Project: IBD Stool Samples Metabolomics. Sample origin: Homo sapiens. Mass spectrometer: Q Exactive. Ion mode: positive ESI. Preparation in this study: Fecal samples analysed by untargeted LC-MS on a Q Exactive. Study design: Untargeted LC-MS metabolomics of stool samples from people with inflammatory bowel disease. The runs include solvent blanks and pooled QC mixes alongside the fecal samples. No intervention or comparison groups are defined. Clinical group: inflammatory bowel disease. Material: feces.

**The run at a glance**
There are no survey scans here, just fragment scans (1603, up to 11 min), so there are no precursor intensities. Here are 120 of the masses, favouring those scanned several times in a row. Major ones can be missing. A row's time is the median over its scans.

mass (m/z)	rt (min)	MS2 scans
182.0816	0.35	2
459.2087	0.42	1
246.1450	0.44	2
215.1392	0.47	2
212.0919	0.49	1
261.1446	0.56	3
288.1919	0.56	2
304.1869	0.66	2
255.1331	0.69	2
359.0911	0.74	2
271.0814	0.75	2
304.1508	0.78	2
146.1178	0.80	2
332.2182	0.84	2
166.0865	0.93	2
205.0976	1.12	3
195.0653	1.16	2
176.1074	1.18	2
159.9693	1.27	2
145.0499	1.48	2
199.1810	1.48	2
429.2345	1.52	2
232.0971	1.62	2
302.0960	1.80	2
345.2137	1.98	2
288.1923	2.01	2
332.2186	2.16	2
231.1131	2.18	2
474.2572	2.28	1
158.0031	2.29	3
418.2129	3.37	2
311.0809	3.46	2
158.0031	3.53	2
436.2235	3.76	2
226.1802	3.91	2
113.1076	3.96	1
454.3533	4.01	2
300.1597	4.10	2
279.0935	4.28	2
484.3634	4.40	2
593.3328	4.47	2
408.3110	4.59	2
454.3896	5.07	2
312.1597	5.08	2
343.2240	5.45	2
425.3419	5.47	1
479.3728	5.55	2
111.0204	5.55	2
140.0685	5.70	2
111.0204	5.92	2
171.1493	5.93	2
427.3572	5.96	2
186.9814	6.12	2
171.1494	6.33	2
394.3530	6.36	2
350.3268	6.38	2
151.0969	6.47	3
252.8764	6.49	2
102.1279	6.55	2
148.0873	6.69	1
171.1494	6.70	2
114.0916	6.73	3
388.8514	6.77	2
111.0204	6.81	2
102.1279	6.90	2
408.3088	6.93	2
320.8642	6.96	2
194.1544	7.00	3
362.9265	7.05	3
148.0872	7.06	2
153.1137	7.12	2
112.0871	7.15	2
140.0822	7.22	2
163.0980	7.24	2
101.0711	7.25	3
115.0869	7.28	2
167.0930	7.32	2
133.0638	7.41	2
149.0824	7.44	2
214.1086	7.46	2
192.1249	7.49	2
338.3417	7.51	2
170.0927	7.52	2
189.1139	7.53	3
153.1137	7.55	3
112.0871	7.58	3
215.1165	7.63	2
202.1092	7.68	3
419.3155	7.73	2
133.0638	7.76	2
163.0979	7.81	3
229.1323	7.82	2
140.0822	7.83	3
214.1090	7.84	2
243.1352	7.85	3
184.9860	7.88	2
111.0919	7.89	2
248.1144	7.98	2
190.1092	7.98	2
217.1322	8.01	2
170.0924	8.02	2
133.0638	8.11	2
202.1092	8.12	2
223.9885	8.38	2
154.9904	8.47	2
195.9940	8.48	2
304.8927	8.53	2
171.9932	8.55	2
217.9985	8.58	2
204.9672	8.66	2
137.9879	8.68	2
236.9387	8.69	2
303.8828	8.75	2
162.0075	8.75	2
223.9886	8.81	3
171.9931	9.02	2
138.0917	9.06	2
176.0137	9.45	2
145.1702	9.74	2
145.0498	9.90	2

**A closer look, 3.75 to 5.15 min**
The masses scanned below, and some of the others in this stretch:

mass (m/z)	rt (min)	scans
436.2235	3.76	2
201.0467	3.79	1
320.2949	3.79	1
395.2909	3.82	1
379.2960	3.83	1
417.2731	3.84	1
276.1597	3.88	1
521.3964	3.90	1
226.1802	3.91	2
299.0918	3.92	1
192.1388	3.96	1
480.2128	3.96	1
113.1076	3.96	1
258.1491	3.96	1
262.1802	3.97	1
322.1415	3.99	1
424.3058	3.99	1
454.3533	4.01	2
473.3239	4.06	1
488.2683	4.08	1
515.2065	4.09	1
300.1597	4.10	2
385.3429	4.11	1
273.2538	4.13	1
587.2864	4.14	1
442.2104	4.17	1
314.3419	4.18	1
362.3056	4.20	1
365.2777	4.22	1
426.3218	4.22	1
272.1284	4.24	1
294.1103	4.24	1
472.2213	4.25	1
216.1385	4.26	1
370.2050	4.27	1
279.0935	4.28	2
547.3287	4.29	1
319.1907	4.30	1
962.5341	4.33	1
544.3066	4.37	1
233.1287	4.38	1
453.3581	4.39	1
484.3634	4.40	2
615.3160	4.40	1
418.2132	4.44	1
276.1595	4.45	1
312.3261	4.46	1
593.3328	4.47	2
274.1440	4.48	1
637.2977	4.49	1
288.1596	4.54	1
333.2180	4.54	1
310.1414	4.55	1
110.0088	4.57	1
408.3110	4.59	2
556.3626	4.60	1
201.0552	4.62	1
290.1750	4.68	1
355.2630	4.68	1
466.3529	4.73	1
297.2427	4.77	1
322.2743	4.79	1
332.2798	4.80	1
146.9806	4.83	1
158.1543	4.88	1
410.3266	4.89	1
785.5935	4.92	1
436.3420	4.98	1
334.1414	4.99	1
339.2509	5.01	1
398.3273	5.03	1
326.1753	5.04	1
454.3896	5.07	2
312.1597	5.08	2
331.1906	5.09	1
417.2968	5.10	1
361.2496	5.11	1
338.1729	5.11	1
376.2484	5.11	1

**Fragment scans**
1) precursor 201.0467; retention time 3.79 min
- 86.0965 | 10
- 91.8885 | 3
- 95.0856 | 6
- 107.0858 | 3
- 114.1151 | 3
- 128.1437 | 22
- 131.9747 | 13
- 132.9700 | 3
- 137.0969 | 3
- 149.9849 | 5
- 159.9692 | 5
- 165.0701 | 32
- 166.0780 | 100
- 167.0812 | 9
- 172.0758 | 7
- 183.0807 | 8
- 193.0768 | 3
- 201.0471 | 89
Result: Mass differences fit HCl to 165.0701.

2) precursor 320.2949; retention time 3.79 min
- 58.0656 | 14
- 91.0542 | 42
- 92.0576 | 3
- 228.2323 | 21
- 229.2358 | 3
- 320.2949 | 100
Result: Likely formula C21H38NO ([M]+, ion C21H38NO+). Class: Benzene and substituted derivatives.
Possible structures for C21H38NO [M]+ (probability):
- benzyl-(12-hydroxydodecyl)-dimethylazanium, C[N+](C)(CCCCCCCCCCCCO)Cc1ccccc1, p=0.48
- benzyl-(2-hydroxydodecyl)-dimethylazanium, CCCCCCCCCCC(O)C[N+](C)(C)Cc1ccccc1, p=0.12
- benzyl-(11-hydroxydodecyl)-dimethylazanium, CC(O)CCCCCCCCCC[N+](C)(C)Cc1ccccc1, p=0.10
- other, p=0.30
Peak formulas, by exact mass:
- 58.0656 C3H8N+
- 91.0542 C7H7+
- 228.2323 C14H30NO+
- 320.2949 precursor

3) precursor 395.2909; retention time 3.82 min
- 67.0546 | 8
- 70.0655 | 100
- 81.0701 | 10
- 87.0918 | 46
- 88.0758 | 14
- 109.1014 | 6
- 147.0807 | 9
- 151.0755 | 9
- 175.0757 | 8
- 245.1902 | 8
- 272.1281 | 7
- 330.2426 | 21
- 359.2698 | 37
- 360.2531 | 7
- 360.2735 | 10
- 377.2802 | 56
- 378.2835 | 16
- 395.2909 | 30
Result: Likely formula C22H38N2O4 ([M+H]+, ion C22H39N2O4+).
Peak formulas, by exact mass:
- 67.0546 C5H7+
- 70.0655 C4H8N+
- 81.0701 C6H9+
- 87.0918 C4H11N2+
- 88.0758 C4H10NO+
- 109.1014 C8H13+
- 147.0807 C10H11O+
- 151.0755 C9H11O2+
- 175.0757 C11H11O2+
- 245.1902 C17H25O+
- 330.2426 C21H32NO2+
- 359.2698 C22H35N2O2+
- 360.2531 C22H34NO3+
- 377.2802 C22H37N2O3+
- 395.2909 precursor

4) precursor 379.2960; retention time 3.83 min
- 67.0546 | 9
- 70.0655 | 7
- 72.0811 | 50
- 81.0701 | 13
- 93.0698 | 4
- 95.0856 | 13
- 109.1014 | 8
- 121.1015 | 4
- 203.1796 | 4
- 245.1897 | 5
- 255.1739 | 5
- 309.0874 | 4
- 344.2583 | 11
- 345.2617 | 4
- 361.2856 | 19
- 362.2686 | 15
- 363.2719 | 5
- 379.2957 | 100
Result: Likely formula C22H38N2O3 ([M+H]+, ion C22H39N2O3+).
Peak formulas, by exact mass:
- 67.0546 C5H7+
- 70.0655 C4H8N+
- 72.0811 C4H10N+
- 81.0701 C6H9+
- 93.0698 C7H9+
- 95.0856 C7H11+
- 109.1014 C8H13+
- 121.1015 C9H13+
- 203.1796 C15H23+
- 245.1897 C17H25O+
- 344.2583 C22H34NO2+
- 361.2856 C22H37N2O2+
- 379.2957 precursor

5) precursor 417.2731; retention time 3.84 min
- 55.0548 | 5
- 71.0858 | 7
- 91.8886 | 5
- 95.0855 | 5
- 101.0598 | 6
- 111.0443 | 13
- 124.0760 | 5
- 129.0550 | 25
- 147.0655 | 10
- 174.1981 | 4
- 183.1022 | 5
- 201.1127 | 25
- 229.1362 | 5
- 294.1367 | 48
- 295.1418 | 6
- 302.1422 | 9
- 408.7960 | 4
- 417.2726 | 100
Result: Elutes with scan 3, and the two masses fit one molecule, C22H38N2O4, as [M+H]+ there and [M+Na]+ here. The ion is then C22H38N2NaO4+.
Peak formulas, by exact mass:
- 55.0548 C4H7+
- 71.0858 C5H11+
- 95.0855 C7H11+
- 101.0598 C5H9O2+
- 111.0443 C6H7O2+
- 124.0760 C7H10NO+
- 129.0550 C6H9O3+
- 147.0655 C6H11O4+
- 183.1022 C10H15O3+
- 201.1127 C10H17O4+
- 417.2726 precursor

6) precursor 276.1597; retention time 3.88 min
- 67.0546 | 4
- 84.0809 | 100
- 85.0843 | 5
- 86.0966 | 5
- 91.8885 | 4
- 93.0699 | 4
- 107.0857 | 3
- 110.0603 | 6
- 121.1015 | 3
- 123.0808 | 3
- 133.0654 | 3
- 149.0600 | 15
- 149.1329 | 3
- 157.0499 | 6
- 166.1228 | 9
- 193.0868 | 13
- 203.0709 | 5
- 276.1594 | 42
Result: Likely formula C16H21NO3 ([M+H]+, ion C16H22NO3+).
Possible structures for C16H21NO3 [M+H]+ (probability):
- O=C(CCCCc1ccc(O)c(O)c1)N1C=CCCC1 (in silico), p=0.20
- other, p=0.80
Peak formulas, by exact mass:
- 84.0809 C5H10N+
- 86.0966 C5H12N+
- 110.0603 C6H8NO+
- 149.0600 C9H9O2+
- 166.1228 C10H16NO+
- 193.0868 C11H13O3+
- 203.0709 C12H11O3+
- 276.1594 precursor

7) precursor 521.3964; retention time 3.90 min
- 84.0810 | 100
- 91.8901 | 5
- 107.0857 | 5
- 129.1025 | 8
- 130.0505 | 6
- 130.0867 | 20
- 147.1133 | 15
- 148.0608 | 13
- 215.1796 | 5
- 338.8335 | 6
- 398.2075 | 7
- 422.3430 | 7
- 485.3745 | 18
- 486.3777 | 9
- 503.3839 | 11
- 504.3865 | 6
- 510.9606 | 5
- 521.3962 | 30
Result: [M+H]+ of C30H52N2O5; a weak lead is CC(CCC(=O)NCCCCC(N)C(=O)O)C1CCC2C3CCC4CC(O)CCC4(C)C3CC(O)C12C or something close to it. Class: Steroids and steroid derivatives.
Possible structures for C30H52N2O5 [M+H]+ (probability):
- CC(CCC(=O)NCCCCC(N)C(=O)O)C1CCC2C3CCC4CC(O)CCC4(C)C3CC(O)C12C, p=0.06
- CC(CCC(=O)NCCCCC(N)C(=O)O)C1CCC2C3C(O)CC4CC(O)CCC4(C)C3CCC12C (in silico), p=0.05
- Lys-DCA, CC(CCC(=O)NC(CCCCN)C(=O)O)C1CCC2C3CCC4CC(O)CCC4(C)C3CC(O)C12C, p=0.05
- other, p=0.84
Peak formulas, by exact mass:
- 84.0810 C5H10N+
- 107.0857 C8H11+
- 129.1025 C6H13N2O+
- 130.0505 C5H8NO3+
- 130.0867 C6H12NO2+
- 147.1133 C6H15N2O2+
- 148.0608 C5H10NO4+
- 215.1796 C16H23+
- 422.3430 C29H44NO+
- 485.3745 C30H49N2O3+
- 503.3839 C30H51N2O4+
- 521.3962 precursor

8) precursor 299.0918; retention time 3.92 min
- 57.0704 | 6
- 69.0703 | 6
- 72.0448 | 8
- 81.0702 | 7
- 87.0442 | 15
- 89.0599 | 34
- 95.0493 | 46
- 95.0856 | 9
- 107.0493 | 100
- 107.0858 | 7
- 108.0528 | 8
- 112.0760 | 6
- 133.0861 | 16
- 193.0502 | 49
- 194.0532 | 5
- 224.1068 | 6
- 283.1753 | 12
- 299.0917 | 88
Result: Ion formula probably C17H15O5+. This spectrum alone may not be enough to confirm it.
Peak formulas, by exact mass:
- 69.0703 C5H9+
- 81.0702 C6H9+
- 87.0442 C4H7O2+
- 95.0493 C6H7O+
- 107.0493 C7H7O+
- 193.0502 C10H9O4+
- 299.0917 precursor

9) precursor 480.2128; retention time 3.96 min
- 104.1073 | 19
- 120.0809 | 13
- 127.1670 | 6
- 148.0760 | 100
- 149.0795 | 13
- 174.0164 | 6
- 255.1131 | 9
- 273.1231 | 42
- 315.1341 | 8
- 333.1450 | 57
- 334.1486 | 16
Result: Ion formula probably C26H30N3O6+.
Peak formulas, by exact mass:
- 104.1073 C5H14NO+
- 120.0809 C8H10N+
- 148.0760 C9H10NO+
- 255.1131 C15H15N2O2+
- 273.1231 C15H17N2O3+
- 315.1341 C17H19N2O4+
- 333.1450 C17H21N2O5+

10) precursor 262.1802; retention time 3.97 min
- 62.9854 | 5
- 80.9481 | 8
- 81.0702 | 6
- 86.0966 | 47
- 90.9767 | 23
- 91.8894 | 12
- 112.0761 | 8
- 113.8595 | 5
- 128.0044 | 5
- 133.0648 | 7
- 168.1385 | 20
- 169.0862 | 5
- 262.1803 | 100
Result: Likely formula C16H23NO2 ([M+H]+, ion C16H24NO2+).
Possible structures for C16H23NO2 [M+H]+ (probability):
- O=C(CCCCc1ccc(O)cc1)N1CCCCC1 (in silico), p=0.21
- 5-(2-hydroxyphenyl)-1-piperidin-1-ylpentan-1-one, O=C(CCCCc1ccccc1O)N1CCCCC1, p=0.05
- other, p=0.74
Peak formulas, by exact mass:
- 81.0702 C6H9+
- 86.0966 C5H12N+
- 112.0761 C6H10NO+
- 133.0648 C9H9O+
- 168.1385 C10H18NO+
- 262.1803 precursor

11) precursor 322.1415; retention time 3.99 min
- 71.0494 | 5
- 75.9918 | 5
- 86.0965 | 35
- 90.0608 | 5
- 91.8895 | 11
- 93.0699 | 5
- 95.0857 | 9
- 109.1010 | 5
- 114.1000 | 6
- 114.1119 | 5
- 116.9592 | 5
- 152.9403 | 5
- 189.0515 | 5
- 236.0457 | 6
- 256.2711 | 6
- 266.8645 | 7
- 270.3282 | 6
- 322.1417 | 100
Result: Ion formula probably C18H21NNaO3+. This scan alone may not settle the call.

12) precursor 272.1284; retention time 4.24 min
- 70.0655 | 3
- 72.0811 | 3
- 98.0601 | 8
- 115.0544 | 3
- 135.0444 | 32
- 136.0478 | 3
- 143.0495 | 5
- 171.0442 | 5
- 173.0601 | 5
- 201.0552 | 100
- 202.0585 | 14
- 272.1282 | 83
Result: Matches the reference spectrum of Piperyline. Formula C16H17NO3, ion [M+H]+, structure O=C(C=CC=Cc1ccc2c(c1)OCO2)N1CCCC1. Regioisomers cannot be ruled out by MS2. Class: Organoheterocyclic compounds > Benzodioxoles.
Peak formulas, by exact mass:
- 98.0601 C5H8NO+
- 115.0544 C9H7+
- 135.0444 C8H7O2+
- 143.0495 C10H7O+
- 171.0442 C11H7O2+
- 173.0601 C11H9O2+
- 201.0552 C12H9O3+
- 272.1282 precursor

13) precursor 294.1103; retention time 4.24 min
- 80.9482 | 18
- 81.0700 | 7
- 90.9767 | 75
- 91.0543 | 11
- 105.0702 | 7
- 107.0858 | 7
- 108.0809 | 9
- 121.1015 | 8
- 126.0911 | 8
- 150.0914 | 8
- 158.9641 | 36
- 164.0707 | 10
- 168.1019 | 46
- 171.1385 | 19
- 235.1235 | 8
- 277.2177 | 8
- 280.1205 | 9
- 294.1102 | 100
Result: Appears at about the same time as scan 12, and together they fit one molecule, C16H17NO3, as [M+H]+ there and [M+Na]+ here. So this ion is probably C16H17NNaO3+.

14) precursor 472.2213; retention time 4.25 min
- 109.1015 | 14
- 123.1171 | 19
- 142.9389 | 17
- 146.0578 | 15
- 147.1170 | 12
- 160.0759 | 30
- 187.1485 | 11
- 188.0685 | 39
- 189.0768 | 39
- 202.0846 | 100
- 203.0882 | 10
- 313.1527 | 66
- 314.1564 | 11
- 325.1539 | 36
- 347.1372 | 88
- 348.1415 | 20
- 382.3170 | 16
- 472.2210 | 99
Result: Ion formula probably C26H31N3NaO4+.
Peak formulas, by exact mass:
- 109.1015 C8H13+
- 123.1171 C9H15+
- 146.0578 C7H9NNaO+
- 147.1170 C11H15+
- 160.0759 C10H10NO+
- 187.1485 C14H19+
- 188.0685 C9H11NNaO2+
- 189.0768 C9H12NNaO2+•
- 202.0846 C10H13NNaO2+
- 313.1527 C16H22N2NaO3+
- 347.1372 C19H20N2NaO3+
- 472.2210 precursor

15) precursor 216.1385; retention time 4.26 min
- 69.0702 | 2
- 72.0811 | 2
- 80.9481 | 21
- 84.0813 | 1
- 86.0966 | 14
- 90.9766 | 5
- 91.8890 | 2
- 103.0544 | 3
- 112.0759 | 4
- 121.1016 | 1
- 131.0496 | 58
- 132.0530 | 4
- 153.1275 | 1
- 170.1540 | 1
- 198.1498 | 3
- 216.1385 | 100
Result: Tentatively N-Cinnamoylpiperidine, O=C(C=Cc1ccccc1)N1CCCCC1 (C14H17NO, [M+H]+). Class: Cinnamic acids and derivatives.
Possible structures for C14H17NO [M+H]+ (probability):
- N-Cinnamoylpiperidine, O=C(C=Cc1ccccc1)N1CCCCC1, p=0.66
- other, p=0.34
Peak formulas, by exact mass:
- 86.0966 C5H12N+
- 103.0544 C8H7+
- 112.0759 C6H10NO+
- 131.0496 C9H7O+
- 216.1385 precursor

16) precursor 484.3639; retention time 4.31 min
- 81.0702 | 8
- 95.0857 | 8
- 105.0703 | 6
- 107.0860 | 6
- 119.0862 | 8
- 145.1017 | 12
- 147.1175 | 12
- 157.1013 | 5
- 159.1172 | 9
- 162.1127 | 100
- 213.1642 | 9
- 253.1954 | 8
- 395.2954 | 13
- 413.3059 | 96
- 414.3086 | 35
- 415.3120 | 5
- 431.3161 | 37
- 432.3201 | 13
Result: Ion formula probably C27H50NO6+. Class: Steroids and steroid derivatives.
Peak formulas, by exact mass:
- 81.0702 C6H9+
- 95.0857 C7H11+
- 105.0703 C8H9+
- 107.0860 C8H11+
- 119.0862 C9H11+
- 145.1017 C11H13+
- 147.1175 C11H15+
- 157.1013 C12H13+
- 159.1172 C12H15+
- 162.1127 C7H16NO3+
- 213.1642 C16H21+
- 253.1954 C19H25+
- 395.2954 C27H39O2+
- 413.3059 C27H41O3+
- 431.3161 C27H43O4+

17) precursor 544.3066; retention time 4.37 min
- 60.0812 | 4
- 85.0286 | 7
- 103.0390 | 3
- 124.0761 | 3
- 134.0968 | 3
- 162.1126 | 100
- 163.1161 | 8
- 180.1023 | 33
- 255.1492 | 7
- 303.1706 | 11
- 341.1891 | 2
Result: By mass alone: 162.1126 C7H16NO3+, 85.0286 C4H5O2+.

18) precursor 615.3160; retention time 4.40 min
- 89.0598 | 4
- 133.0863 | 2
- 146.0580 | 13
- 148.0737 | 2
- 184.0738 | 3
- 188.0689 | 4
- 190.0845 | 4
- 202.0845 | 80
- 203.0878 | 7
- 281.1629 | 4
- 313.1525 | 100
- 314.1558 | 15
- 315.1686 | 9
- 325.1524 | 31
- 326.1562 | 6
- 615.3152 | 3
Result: [M+Na]+ of C33H44N4O6, probably Urobilinogen, CCC1=C(C)C(Cc2[nH]c(Cc3[nH]c(CC4NC(=O)C(C)=C4CC)c(C)c3CCC(=O)O)c(CCC(=O)O)c2C)NC1=O. Class: Tetrapyrroles and derivatives.
Possible structures for C33H44N4O6 [M+Na]+ (probability):
- Urobilinogen, CCC1=C(C)C(Cc2[nH]c(Cc3[nH]c(CC4NC(=O)C(C)=C4CC)c(C)c3CCC(=O)O)c(CCC(=O)O)c2C)NC1=O, p=0.73
- CCC1=C(C)C(Cc2[nH]c(Cc3[nH]c(CC4NC(=O)C(CC)=C4C)c(C)c3CCC(=O)O)c(CCC(=O)O)c2C)NC1=O, p=0.08
- other, p=0.19
Peak formulas, by exact mass:
- 146.0580 C7H9NNaO+
- 188.0689 C9H11NNaO2+
- 190.0845 C9H13NNaO2+
- 202.0845 C10H13NNaO2+
- 313.1525 C16H22N2NaO3+
- 315.1686 C16H24N2NaO3+
- 325.1524 C17H22N2NaO3+
- 615.3152 precursor

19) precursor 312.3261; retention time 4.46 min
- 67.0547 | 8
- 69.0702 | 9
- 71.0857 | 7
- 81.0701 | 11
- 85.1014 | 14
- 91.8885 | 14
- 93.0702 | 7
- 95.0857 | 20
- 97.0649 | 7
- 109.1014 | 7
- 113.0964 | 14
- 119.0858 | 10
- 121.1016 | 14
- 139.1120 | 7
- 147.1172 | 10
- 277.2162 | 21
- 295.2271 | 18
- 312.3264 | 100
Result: Ion formula probably C20H42NO+. This spectrum alone may not be enough to confirm it.
Peak formulas, by exact mass:
- 67.0547 C5H7+
- 69.0702 C5H9+
- 71.0857 C5H11+
- 81.0701 C6H9+
- 85.1014 C6H13+
- 93.0702 C7H9+
- 95.0857 C7H11+
- 97.0649 C6H9O+
- 109.1014 C8H13+
- 113.0964 C7H13O+
- 121.1016 C9H13+
- 139.1120 C9H15O+
- 312.3264 precursor

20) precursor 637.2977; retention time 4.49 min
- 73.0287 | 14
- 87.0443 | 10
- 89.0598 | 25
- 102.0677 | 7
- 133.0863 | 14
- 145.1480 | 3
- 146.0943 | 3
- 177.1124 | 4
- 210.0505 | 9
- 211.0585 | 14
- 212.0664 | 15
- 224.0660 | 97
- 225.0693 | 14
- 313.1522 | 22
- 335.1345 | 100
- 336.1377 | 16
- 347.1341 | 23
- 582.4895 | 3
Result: Comes out with scan 18, and the two masses fit one molecule, C33H44N4O6, as [M+Na]+ there and [M+2Na-H]+ here. Without that clue: By mass alone: 133.0863 C6H13O3+, 89.0598 C4H9O2+, 87.0443 C4H7O2+, 73.0287 C3H5O2+. Often a marker: 89.0598 (polyethylene glycol unit); isomers are possible.

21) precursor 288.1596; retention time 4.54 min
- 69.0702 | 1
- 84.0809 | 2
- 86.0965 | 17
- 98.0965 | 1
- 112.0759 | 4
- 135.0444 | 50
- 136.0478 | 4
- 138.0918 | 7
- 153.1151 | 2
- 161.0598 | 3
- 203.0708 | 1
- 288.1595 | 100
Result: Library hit: Piperanine; C17H21NO3; [M+H]+; O=C(C=CCCc1ccc2c(c1)OCO2)N1CCCCC1. Regioisomers cannot be ruled out by MS2. (Organoheterocyclic compounds / Benzodioxoles).
Peak formulas, by exact mass:
- 69.0702 C5H9+
- 84.0809 C5H10N+ tetrahydropyridinium (piperidine type)
- 86.0965 C5H12N+
- 98.0965 C6H12N+
- 112.0759 C6H10NO+
- 135.0444 C8H7O2+ methylenedioxybenzyl or methoxybenzoyl
- 138.0918 C8H12NO+
- 161.0598 C10H9O2+
- 203.0708 C12H11O3+
- 288.1595 precursor

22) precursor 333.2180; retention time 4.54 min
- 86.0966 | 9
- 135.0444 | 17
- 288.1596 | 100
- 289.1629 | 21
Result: Ion formula probably C19H29N2O3+.
Peak formulas, by exact mass:
- 86.0966 C5H12N+
- 135.0444 C8H7O2+
- 288.1596 C17H22NO3+

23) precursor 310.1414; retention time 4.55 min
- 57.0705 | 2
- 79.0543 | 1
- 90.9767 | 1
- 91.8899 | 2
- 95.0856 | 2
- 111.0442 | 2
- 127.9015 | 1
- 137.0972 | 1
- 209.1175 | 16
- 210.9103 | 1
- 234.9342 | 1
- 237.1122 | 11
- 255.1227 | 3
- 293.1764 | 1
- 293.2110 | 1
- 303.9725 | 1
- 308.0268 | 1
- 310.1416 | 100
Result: Comes out with scan 21, and together they fit one molecule, C17H21NO3, as [M+H]+ there and [M+Na]+ here. [M+Na]+ of C17H21NO3, probably Piperanine, O=C(C=CCCc1ccc2c(c1)OCO2)N1CCCCC1. Class: Benzodioxoles. Another ion of the same compound would help confirm this.
Peak formulas, by exact mass:
- 57.0705 C4H9+
- 79.0543 C6H7+
- 95.0856 C7H11+
- 111.0442 C6H7O2+
- 137.0972 C9H13O+
- 209.1175 C12H17O3+
- 237.1122 C14H16NNaO+•
- 255.1227 C14H18NNaO2+•
- 310.1416 precursor

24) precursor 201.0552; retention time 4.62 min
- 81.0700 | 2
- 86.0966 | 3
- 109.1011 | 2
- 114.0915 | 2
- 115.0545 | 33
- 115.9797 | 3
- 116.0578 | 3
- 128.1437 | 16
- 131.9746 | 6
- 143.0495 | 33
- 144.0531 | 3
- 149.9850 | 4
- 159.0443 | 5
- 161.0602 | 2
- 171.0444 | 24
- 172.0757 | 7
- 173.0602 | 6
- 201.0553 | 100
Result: [M+H-H2O]+ of C12H10O4, probably Piperic Acid, O=C(O)C=CC=Cc1ccc2c(c1)OCO2. Class: Benzodioxoles.
Possible structures (probability):
- Piperic Acid, O=C(O)C=CC=Cc1ccc2c(c1)OCO2 as [M+H-H2O]+, p=0.71
- 4-(1,3-benzodioxol-5-ylmethylidene)cyclobut-2-en-1-one, O=C1C=CC1=Cc1ccc2c(c1)OCO2 as [M+H]+, p=0.04
- other, p=0.25
Peak formulas, by exact mass:
- 115.0545 C9H7+
- 143.0495 C10H7O+
- 159.0443 C10H7O2+
- 171.0444 C11H7O2+
- 173.0602 C11H9O2+
- 201.0553 precursor

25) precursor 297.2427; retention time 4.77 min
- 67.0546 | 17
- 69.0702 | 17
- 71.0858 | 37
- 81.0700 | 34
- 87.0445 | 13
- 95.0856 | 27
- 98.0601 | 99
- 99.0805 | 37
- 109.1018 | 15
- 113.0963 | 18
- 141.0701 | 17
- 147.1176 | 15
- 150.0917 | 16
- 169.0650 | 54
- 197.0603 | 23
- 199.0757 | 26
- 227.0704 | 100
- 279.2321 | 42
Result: Ion formula C18H33O3+; adduct and structure open.

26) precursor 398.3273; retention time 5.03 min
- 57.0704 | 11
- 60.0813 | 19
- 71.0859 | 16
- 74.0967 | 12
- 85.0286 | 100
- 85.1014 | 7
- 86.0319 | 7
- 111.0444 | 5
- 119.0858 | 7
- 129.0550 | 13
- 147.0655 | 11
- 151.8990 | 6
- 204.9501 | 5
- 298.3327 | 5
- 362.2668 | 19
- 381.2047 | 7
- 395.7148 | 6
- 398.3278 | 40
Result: Ion formula probably C23H44NO4+.
Peak formulas, by exact mass:
- 57.0704 C4H9+
- 60.0813 C3H10N+
- 71.0859 C5H11+
- 74.0967 C4H12N+
- 85.0286 C4H5O2+
- 85.1014 C6H13+
- 111.0444 C6H7O2+
- 119.0858 C9H11+
- 129.0550 C6H9O3+
- 147.0655 C6H11O4+
- 398.3278 precursor

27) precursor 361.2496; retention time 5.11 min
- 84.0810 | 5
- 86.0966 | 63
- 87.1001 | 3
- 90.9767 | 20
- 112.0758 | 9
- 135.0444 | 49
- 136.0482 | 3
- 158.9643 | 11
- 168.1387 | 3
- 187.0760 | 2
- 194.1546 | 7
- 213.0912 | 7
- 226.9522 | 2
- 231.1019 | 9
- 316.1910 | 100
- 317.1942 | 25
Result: Likely formula C21H32N2O3 ([M+H]+, ion C21H33N2O3+). Class: Benzodioxoles. This scan alone may not settle the call.
Peak formulas, by exact mass:
- 84.0810 C5H10N+
- 86.0966 C5H12N+
- 112.0758 C6H10NO+
- 135.0444 C8H7O2+
- 194.1546 C12H20NO+
- 231.1019 C14H15O3+
- 316.1910 C19H26NO3+

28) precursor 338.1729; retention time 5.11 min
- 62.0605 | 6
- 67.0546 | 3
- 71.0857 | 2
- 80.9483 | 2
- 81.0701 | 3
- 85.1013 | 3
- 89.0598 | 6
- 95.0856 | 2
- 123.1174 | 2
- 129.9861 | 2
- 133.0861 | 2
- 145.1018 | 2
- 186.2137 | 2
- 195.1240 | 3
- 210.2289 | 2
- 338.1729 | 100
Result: [M+Na]+ of C19H25NO3, probably piperettine, O=C(CCCCC=Cc1ccc2c(c1)OCO2)N1CCCCC1. Class: Benzodioxoles. Another ion of the same compound would help confirm this.
Peak formulas, by exact mass:
- 62.0605 C2H8NO+
- 67.0546 C5H7+
- 71.0857 C5H11+
- 81.0701 C6H9+
- 85.1013 C6H13+
- 95.0856 C7H11+
- 123.1174 C9H15+
- 145.1018 C11H13+
- 338.1729 precursor

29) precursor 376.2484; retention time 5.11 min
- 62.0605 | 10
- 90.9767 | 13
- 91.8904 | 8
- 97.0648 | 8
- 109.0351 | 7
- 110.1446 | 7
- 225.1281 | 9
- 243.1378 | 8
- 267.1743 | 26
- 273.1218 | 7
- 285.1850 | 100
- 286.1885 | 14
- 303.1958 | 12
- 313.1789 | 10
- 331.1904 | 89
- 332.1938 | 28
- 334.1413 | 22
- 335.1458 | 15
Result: Likely formula C22H30O4 ([M+NH4]+, ion C22H34NO4+).
Peak formulas, by exact mass:
- 97.0648 C6H9O+
- 243.1378 C16H19O2+
- 267.1743 C19H23O+
- 285.1850 C19H25O2+
- 303.1958 C19H27O3+
- 331.1904 C20H27O4+

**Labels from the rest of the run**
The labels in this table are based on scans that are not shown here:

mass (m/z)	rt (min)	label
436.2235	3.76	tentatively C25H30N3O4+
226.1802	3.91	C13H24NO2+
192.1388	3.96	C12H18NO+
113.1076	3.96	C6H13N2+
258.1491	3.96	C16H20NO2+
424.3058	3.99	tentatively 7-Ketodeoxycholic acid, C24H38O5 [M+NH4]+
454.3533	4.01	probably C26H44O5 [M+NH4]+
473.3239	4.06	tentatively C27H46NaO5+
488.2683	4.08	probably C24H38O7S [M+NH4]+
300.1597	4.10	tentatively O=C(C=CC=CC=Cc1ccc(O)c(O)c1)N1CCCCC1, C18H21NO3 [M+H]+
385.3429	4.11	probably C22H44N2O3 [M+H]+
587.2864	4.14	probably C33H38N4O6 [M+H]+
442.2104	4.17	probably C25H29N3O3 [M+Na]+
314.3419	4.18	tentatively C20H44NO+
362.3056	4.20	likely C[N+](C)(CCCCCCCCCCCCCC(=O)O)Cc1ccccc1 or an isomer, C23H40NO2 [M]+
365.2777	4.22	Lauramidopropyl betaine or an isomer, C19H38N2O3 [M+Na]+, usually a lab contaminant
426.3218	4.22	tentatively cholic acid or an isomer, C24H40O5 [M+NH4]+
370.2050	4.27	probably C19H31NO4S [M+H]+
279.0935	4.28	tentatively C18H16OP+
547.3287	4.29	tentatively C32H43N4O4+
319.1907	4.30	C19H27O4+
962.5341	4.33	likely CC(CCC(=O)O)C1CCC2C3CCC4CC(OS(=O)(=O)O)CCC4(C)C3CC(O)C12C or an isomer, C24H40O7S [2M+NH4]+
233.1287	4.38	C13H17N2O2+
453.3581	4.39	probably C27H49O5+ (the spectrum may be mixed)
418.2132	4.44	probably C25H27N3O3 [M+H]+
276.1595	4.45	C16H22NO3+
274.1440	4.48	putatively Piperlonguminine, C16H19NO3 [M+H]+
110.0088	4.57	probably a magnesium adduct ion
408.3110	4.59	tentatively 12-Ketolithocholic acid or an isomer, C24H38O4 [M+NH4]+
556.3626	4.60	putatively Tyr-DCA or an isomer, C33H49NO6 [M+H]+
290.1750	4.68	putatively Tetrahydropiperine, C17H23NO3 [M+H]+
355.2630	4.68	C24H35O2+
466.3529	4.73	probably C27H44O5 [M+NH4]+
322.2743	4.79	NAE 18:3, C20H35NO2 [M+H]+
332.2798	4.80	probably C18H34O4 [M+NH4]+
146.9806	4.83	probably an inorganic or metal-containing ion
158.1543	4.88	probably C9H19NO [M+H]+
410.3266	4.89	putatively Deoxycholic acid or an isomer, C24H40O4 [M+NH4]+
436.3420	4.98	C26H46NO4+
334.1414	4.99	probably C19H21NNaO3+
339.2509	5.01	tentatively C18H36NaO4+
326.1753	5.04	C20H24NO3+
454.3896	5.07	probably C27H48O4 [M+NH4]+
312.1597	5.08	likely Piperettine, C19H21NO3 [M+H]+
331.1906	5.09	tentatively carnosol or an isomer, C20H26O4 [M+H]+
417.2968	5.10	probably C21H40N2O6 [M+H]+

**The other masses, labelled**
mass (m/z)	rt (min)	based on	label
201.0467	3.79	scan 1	unknown
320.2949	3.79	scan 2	probably C21H38NO [M]+
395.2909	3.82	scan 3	probably C22H38N2O4 [M+H]+
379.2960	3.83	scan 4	probably C22H38N2O3 [M+H]+
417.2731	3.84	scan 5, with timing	probably [M+Na]+ of the molecule that gives 395.2909 (C22H38N2O4)
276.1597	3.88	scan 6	probably C16H21NO3 [M+H]+
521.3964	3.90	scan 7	tentatively CC(CCC(=O)NCCCCC(N)C(=O)O)C1CCC2C3CCC4CC(O)CCC4(C)C3CC(O)C12C or an isomer, C30H52N2O5 [M+H]+
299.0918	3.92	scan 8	tentatively C17H15O5+
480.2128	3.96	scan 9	tentatively C26H30N3O6+
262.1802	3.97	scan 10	probably C16H23NO2 [M+H]+
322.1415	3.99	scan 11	tentatively C18H21NNaO3+
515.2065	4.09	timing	probably [M+2Na-H]+ of the molecule that gives 488.2683 (C24H38O7S)
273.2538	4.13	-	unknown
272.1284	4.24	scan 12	putatively Piperyline, C16H17NO3 [M+H]+
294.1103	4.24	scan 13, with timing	probably [M+Na]+ of the molecule that gives 272.1284 (putatively Piperyline)
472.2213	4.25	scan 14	tentatively C26H31N3NaO4+
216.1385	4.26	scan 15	tentatively N-Cinnamoylpiperidine, C14H17NO [M+H]+
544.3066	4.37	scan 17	unknown
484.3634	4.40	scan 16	tentatively C27H50NO6+
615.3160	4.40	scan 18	likely Urobilinogen, C33H44N4O6 [M+Na]+
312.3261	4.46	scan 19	tentatively C20H42NO+
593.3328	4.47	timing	probably [M+H]+ of the molecule that gives 615.3160 (likely Urobilinogen)
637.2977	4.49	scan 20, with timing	probably [M+2Na-H]+ of the molecule that gives 615.3160 (likely Urobilinogen)
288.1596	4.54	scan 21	putatively Piperanine, C17H21NO3 [M+H]+
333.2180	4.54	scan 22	tentatively C19H29N2O3+
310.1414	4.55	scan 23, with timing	probably [M+Na]+ of the molecule that gives 288.1596 (putatively Piperanine)
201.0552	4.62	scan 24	likely Piperic Acid, C12H10O4 [M+H-H2O]+
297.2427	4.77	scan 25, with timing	probably [M+H-H2O]+ of the molecule that gives 332.2798 (C18H34O4)
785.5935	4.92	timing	probably [2M+H]+ of the molecule that gives 410.3266 (putatively Deoxycholic acid or an isomer)
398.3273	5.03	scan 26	tentatively C23H44NO4+
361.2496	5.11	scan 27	probably C21H32N2O3 [M+H]+
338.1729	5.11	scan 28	likely piperettine, C19H25NO3 [M+Na]+
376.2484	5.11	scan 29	probably C22H30O4 [M+NH4]+

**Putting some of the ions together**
- At 3.82 min, 2 masses probably come from one molecule, C22H38N2O4: 395.2909 [M+H]+ and 417.2731 [M+Na]+.
- At 4.08 min, 2 masses probably come from one molecule, C24H38O7S: 488.2683 [M+NH4]+ and 515.2065 [M+2Na-H]+.
- At 4.24 min, 2 masses probably come from one molecule, putatively Piperyline (C16H17NO3): 272.1284 [M+H]+ and 294.1103 [M+Na]+.
- At 4.40 min, 3 masses probably come from one molecule, likely Urobilinogen (C33H44N4O6): 615.3160 [M+Na]+, 593.3328 [M+H]+ and 637.2977 [M+2Na-H]+.
- At 4.54 min, 2 masses probably come from one molecule, putatively Piperanine (C17H21NO3): 288.1596 [M+H]+ and 310.1414 [M+Na]+.
- At 4.80 min, 2 masses probably come from one molecule, C18H34O4: 332.2798 [M+NH4]+ and 297.2427 [M+H-H2O]+.
- At 4.89 min, 2 masses probably come from one molecule, putatively Deoxycholic acid or an isomer (C24H40O4): 410.3266 [M+NH4]+ and 785.5935 [2M+H]+.